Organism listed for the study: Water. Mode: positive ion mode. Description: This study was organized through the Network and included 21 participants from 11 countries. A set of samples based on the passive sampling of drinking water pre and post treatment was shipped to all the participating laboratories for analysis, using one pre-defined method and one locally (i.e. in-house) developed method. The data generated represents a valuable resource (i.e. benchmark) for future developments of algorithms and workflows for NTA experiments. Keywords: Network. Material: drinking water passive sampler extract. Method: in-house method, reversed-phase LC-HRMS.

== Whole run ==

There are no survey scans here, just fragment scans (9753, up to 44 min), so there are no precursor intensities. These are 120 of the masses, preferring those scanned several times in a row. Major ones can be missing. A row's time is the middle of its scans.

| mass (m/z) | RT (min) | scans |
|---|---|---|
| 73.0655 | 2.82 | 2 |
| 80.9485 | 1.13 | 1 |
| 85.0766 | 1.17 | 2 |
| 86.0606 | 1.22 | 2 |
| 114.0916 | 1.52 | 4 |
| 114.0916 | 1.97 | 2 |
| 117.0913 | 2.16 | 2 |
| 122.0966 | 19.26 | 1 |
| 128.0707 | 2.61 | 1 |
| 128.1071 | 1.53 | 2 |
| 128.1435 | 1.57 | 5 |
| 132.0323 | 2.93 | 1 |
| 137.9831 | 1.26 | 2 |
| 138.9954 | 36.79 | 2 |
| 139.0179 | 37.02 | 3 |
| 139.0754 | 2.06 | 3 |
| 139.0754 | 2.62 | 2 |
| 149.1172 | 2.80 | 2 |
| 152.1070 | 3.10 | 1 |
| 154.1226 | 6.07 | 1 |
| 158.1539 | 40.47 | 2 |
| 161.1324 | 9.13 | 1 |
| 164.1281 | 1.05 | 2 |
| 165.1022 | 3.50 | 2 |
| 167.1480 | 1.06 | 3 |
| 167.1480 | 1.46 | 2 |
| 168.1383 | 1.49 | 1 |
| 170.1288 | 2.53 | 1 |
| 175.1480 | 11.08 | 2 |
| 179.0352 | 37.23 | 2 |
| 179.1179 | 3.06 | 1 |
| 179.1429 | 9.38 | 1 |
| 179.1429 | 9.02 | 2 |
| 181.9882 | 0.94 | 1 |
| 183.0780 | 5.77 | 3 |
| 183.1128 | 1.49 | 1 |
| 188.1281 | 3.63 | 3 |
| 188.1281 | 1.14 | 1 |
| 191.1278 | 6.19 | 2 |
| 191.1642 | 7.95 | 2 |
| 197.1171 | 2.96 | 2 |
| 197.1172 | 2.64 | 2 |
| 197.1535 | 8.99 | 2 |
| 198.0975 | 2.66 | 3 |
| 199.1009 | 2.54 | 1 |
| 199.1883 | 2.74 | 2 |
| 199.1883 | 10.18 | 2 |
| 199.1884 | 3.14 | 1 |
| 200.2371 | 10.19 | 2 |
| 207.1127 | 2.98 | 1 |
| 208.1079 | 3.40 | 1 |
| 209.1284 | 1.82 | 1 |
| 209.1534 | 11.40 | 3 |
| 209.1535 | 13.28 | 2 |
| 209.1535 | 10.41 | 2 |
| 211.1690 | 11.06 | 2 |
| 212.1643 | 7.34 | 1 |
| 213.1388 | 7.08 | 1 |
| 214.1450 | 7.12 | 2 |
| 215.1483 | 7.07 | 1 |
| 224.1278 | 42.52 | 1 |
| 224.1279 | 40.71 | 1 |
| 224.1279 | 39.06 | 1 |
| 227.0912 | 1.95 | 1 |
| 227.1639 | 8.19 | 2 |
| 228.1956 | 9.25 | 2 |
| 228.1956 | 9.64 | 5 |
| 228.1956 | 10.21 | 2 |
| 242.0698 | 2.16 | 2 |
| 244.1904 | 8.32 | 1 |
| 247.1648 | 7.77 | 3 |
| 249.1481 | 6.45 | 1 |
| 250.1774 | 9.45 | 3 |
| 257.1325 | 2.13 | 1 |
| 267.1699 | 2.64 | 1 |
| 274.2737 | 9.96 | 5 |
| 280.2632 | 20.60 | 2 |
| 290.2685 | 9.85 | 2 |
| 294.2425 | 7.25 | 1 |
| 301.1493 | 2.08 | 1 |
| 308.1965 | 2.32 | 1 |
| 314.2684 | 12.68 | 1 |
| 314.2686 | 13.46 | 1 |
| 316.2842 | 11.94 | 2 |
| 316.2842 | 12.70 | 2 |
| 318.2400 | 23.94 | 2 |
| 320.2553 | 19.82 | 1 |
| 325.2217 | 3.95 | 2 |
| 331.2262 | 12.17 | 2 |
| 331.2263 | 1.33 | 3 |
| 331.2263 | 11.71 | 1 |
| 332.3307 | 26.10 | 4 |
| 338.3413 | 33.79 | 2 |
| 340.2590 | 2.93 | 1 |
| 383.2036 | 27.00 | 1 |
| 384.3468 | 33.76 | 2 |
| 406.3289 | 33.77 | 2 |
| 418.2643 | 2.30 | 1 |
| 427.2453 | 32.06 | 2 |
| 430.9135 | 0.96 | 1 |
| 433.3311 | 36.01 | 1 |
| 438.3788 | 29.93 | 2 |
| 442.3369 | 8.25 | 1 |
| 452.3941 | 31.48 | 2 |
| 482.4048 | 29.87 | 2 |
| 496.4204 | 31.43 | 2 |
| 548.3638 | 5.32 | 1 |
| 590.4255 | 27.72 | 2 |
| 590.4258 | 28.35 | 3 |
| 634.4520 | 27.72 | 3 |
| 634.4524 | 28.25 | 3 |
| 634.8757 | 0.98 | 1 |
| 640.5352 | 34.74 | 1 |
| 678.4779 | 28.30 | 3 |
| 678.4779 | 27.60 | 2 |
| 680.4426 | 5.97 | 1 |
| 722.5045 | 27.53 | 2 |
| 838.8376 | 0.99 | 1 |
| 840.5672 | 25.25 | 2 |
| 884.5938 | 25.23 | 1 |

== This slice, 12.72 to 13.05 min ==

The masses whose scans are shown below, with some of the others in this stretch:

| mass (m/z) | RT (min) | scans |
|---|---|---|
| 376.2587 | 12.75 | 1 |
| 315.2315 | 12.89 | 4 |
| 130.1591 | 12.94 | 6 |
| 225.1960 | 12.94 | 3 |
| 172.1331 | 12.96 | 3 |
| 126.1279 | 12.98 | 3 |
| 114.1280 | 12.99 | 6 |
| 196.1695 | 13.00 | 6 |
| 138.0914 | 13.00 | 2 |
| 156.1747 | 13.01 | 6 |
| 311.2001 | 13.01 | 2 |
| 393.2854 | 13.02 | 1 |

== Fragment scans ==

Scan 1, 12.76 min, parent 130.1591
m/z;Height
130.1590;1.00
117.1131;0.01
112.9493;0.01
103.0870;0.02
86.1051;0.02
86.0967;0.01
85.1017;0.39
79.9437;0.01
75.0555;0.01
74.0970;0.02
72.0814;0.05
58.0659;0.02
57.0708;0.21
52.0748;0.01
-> The ion is C8H20N+. (p = 0.97)

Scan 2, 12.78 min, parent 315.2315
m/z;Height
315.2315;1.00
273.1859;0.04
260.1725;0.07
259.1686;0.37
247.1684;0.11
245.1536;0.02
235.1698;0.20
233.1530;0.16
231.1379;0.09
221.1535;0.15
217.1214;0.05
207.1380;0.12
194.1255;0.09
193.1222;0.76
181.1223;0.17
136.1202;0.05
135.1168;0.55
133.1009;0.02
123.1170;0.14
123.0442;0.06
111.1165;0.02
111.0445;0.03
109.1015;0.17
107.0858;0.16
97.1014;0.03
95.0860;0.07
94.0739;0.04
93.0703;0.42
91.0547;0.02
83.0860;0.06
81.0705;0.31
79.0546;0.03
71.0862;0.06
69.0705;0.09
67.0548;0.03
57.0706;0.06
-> Fragments: 193.1222 C12H17O2+, 135.1168 C10H15+. Ion C21H31O2+, likely [M+H]+ of C21H30O2; structure open. (p = 0.95).
Ranked candidates for C21H30O2 [M+H]+: delta9-Tetrahydrocannabinol, CCCCCc1cc(O)c2c(c1)OC(C)(C)C1CCC(C)=CC21: 21%; Cannabidiol, C=C(C)C1CCC(C)=CC1c1c(O)cc(CCCCC)cc1O: 19%; Isotetrahydrocannabinol, C=C(C)C1CCC2(C)CC1c1c(O)cc(CCCCC)cc1O2: 4%; C=C(C)C1CCC=C(C)C1c1c(O)cc(CCCCC)cc1O: 4%; CC=CC1CCC(C)=CC1c1c(O)cc(CCCCC)cc1O: 4%; not listed: 48%

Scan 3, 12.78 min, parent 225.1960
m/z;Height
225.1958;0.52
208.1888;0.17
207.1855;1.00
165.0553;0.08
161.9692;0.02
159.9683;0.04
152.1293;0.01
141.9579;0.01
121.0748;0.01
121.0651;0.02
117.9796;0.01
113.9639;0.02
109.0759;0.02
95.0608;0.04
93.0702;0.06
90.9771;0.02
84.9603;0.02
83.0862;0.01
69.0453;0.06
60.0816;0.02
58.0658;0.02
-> Assigned product ions: 207.1855 C13H23N2+, 95.0608 C5H7N2+, 93.0702 C7H9+, 69.0453 C3H5N2+. Ion C13H25N2O+, likely [M+H]+ of C13H24N2O; structure open. (p = 0.96).
Ranked candidates for C13H24N2O [M+H]+: 1-(1H-imidazol-2-yl)decan-1-ol, CCCCCCCCCC(O)c1ncc[nH]1: 36%; 1-(1H-imidazol-2-yl)decan-2-ol, CCCCCCCCC(O)Cc1ncc[nH]1: 12%; CCCCCCCCCC(O)c1cnc[nH]1 (in silico): 4%; not listed: 48%

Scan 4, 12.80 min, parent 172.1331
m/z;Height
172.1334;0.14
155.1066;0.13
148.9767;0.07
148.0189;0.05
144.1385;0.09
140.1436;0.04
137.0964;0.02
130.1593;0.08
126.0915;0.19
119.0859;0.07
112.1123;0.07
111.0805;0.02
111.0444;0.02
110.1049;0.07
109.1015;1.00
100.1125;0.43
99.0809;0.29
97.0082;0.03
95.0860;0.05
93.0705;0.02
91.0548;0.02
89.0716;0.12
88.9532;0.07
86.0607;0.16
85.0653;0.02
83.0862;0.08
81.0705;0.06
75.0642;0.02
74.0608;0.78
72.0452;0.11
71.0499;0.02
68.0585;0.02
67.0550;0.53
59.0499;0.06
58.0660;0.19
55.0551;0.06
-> The ion is C9H18NO2+. (p = 1.00)

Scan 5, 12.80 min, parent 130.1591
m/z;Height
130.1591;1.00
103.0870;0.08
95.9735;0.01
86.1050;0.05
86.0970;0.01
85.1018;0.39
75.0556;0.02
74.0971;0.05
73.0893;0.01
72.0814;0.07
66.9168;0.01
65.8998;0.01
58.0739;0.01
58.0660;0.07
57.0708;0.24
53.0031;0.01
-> The ion is C8H20N+. (p = 0.97) Class: Organonitrogen compounds.

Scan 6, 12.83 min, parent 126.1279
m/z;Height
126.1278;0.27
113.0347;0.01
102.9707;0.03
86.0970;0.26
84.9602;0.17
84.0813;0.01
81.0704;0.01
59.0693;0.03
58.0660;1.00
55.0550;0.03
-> The ion is C8H16N+. Possibly formed in the source. (p = 0.98)

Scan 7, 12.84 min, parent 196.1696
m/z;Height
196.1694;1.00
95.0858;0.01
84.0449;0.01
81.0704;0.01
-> The ion is C12H22NO+. (p = 1.00)

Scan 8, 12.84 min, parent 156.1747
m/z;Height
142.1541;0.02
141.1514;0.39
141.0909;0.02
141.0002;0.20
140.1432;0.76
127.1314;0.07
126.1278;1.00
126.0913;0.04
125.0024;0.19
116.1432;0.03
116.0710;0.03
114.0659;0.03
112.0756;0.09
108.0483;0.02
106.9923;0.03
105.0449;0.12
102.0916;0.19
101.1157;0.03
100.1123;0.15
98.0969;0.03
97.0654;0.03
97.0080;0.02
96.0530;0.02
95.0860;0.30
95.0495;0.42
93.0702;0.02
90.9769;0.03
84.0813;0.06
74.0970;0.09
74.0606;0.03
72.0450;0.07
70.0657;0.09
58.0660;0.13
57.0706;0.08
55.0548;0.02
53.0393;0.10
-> The ion is C10H22N+. (p = 0.98)

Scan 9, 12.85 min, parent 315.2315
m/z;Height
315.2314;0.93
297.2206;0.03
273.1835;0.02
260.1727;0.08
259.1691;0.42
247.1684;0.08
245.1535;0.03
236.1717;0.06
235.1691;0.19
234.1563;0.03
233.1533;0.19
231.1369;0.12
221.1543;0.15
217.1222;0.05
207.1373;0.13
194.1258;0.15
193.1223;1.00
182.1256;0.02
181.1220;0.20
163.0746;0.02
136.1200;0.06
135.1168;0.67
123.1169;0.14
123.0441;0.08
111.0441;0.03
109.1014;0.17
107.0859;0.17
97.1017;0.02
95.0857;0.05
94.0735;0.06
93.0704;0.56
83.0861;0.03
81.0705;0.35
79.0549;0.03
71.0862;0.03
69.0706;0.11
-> Ion C21H31O2+, likely [M+H]+ of C21H30O2; structure open. (p = 0.95).
Ranked candidates for C21H30O2 [M+H]+: delta9-Tetrahydrocannabinol, CCCCCc1cc(O)c2c(c1)OC(C)(C)C1CCC(C)=CC21: 21%; Cannabidiol, C=C(C)C1CCC(C)=CC1c1c(O)cc(CCCCC)cc1O: 19%; Isotetrahydrocannabinol, C=C(C)C1CCC2(C)CC1c1c(O)cc(CCCCC)cc1O2: 4%; C=C(C)C1CCC=C(C)C1c1c(O)cc(CCCCC)cc1O: 4%; CC=CC1CCC(C)=CC1c1c(O)cc(CCCCC)cc1O: 4%; not listed: 48%

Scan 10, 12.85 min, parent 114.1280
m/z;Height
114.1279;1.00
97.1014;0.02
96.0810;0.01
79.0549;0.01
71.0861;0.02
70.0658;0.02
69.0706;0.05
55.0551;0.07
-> Ion C7H16N+, likely [M+H]+ of C7H15N; structure open. (p = 0.99).
Ranked candidates for C7H15N [M+H]+: Azocane, C1CCCNCCC1: 10%; 2,6-Dimethylpiperidine, CC1CCCC(C)N1: 4%; hept-6-en-1-amine, C=CCCCCCN: 3%; N-ethenyl-3-methylbutan-1-amine, C=CNCCC(C)C: 3%; not listed: 80%

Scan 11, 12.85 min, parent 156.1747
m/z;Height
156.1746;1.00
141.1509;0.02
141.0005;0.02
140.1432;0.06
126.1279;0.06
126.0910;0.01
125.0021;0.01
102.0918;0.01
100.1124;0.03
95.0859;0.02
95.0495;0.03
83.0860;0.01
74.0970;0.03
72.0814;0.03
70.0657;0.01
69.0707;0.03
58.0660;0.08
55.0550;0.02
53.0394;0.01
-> The ion is C10H22N+. (p = 1.00).
Ranked candidates for C10H22N [M]+: 1,1,4,4-tetramethylazepan-1-ium, CC1(C)CCC[N+](C)(C)CC1: 10%; 1,1,2,2,3,3-hexamethylpyrrolidin-1-ium, CC1(C)CC[N+](C)(C)C1(C)C: 4%; not listed: 86%

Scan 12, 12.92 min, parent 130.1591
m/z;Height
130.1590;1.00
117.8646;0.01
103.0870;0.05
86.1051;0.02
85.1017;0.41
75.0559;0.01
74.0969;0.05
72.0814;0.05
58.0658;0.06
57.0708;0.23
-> Assigned ions: 85.1017 C6H13+, 58.0658 C3H8N+, 57.0708 C4H9+. The ion is C8H20N+. (p = 0.97) Class: Organonitrogen compounds.

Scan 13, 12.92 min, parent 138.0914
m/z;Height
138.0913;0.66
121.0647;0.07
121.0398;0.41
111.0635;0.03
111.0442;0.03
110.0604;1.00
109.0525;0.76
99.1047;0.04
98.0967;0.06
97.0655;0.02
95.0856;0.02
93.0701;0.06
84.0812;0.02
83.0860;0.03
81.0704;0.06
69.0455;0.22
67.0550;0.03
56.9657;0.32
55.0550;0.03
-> Ion C8H12NO+, likely [M+H]+ of C8H11NO; structure open. (p = 0.95).
Ranked candidates for C8H11NO [M+H]+: 4-(ethylamino)phenol, CCNc1ccc(O)cc1: 15%; not listed: 85%

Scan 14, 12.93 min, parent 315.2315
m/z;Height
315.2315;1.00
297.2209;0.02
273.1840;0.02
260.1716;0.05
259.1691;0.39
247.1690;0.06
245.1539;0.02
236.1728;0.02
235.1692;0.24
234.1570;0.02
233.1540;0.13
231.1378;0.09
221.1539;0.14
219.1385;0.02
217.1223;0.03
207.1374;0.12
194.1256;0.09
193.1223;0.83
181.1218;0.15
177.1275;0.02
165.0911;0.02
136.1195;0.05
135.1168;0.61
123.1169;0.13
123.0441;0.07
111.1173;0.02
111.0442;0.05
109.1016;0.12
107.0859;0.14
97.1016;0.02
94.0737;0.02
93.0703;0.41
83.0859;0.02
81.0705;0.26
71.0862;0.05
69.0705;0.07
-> Ion C21H31O2+, likely [M+H]+ of C21H30O2; structure open. (p = 0.95).
Ranked candidates for C21H30O2 [M+H]+: delta9-Tetrahydrocannabinol, CCCCCc1cc(O)c2c(c1)OC(C)(C)C1CCC(C)=CC21: 21%; Cannabidiol, C=C(C)C1CCC(C)=CC1c1c(O)cc(CCCCC)cc1O: 19%; Isotetrahydrocannabinol, C=C(C)C1CCC2(C)CC1c1c(O)cc(CCCCC)cc1O2: 4%; C=C(C)C1CCC=C(C)C1c1c(O)cc(CCCCC)cc1O: 4%; CC=CC1CCC(C)=CC1c1c(O)cc(CCCCC)cc1O: 4%; not listed: 48%

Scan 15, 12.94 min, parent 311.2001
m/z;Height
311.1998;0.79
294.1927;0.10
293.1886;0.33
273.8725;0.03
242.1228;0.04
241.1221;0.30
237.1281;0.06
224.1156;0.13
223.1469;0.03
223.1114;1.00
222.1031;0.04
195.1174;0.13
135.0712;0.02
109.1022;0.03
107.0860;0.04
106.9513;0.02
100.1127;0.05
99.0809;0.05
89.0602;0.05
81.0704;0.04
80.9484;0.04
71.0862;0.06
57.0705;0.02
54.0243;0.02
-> Assigned product ions: 241.1221 C16H17O2+, 223.1114 C16H15O+. Cannabinol, CCCCCc1cc(O)c2c(c1)OC(C)(C)c1ccc(C)cc1-2 or a close isomer (C21H26O2, [M+H]+). (p = 0.98). Class: Benzopyrans.
Ranked candidates for C21H26O2 [M+H]+: Cannabinol, CCCCCc1cc(O)c2c(c1)OC(C)(C)c1ccc(C)cc1-2: 36%; Cannabinodiol, C=C(C)c1ccc(C)cc1-c1c(O)cc(CCCCC)cc1O: 5%; 6,6,10-trimethyl-3-pentylbenzo[c]chromen-1-ol, CCCCCc1cc(O)c2c(c1)OC(C)(C)c1cccc(C)c1-2: 4%; not listed: 55%

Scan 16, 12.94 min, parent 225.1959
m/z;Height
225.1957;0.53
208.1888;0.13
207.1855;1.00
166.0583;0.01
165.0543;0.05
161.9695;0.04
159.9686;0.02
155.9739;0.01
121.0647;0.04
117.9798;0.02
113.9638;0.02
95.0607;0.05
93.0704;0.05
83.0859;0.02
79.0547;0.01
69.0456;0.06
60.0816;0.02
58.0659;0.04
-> Peaks explained: 207.1855 C13H23N2+, 95.0607 C5H7N2+, 69.0456 C3H5N2+. Ion C13H25N2O+, likely [M+H]+ of C13H24N2O; structure open. (p = 0.96).
Ranked candidates for C13H24N2O [M+H]+: 1-(1H-imidazol-2-yl)decan-1-ol, CCCCCCCCCC(O)c1ncc[nH]1: 36%; 1-(1H-imidazol-2-yl)decan-2-ol, CCCCCCCCC(O)Cc1ncc[nH]1: 12%; CCCCCCCCCC(O)c1cnc[nH]1 (in silico): 4%; not listed: 48%

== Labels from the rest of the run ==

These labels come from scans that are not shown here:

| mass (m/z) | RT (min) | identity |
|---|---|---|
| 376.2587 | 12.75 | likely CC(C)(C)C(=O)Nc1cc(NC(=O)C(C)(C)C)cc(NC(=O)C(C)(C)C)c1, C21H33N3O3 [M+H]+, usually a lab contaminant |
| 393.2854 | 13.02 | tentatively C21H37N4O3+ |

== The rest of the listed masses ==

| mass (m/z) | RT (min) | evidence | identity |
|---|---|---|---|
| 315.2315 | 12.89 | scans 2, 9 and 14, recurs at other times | probably C21H30O2 [M+H]+ (perhaps background, or a peak's tail) |
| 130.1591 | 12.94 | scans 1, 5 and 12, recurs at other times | C8H20N+ (perhaps background, or a peak's tail) |
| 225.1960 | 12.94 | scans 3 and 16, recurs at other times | probably C13H24N2O [M+H]+ (perhaps background, or a peak's tail) |
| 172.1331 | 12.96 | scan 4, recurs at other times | C9H18NO2+ (perhaps background, or a peak's tail) |
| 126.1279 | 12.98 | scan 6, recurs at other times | probably C8H16N+ (perhaps background, or a peak's tail) |
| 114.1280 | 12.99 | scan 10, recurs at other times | probably C7H15N [M+H]+ (perhaps background, or a peak's tail) |
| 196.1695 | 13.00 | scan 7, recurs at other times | C12H22NO+ (perhaps background, or a peak's tail) |
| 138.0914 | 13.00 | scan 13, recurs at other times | probably C8H11NO [M+H]+ (perhaps background, or a peak's tail) |
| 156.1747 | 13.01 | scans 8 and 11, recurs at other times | C10H22N+ (perhaps background, or a peak's tail) |
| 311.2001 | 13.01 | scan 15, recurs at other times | Cannabinol or an isomer, C21H26O2 [M+H]+ (perhaps background, or a peak's tail) |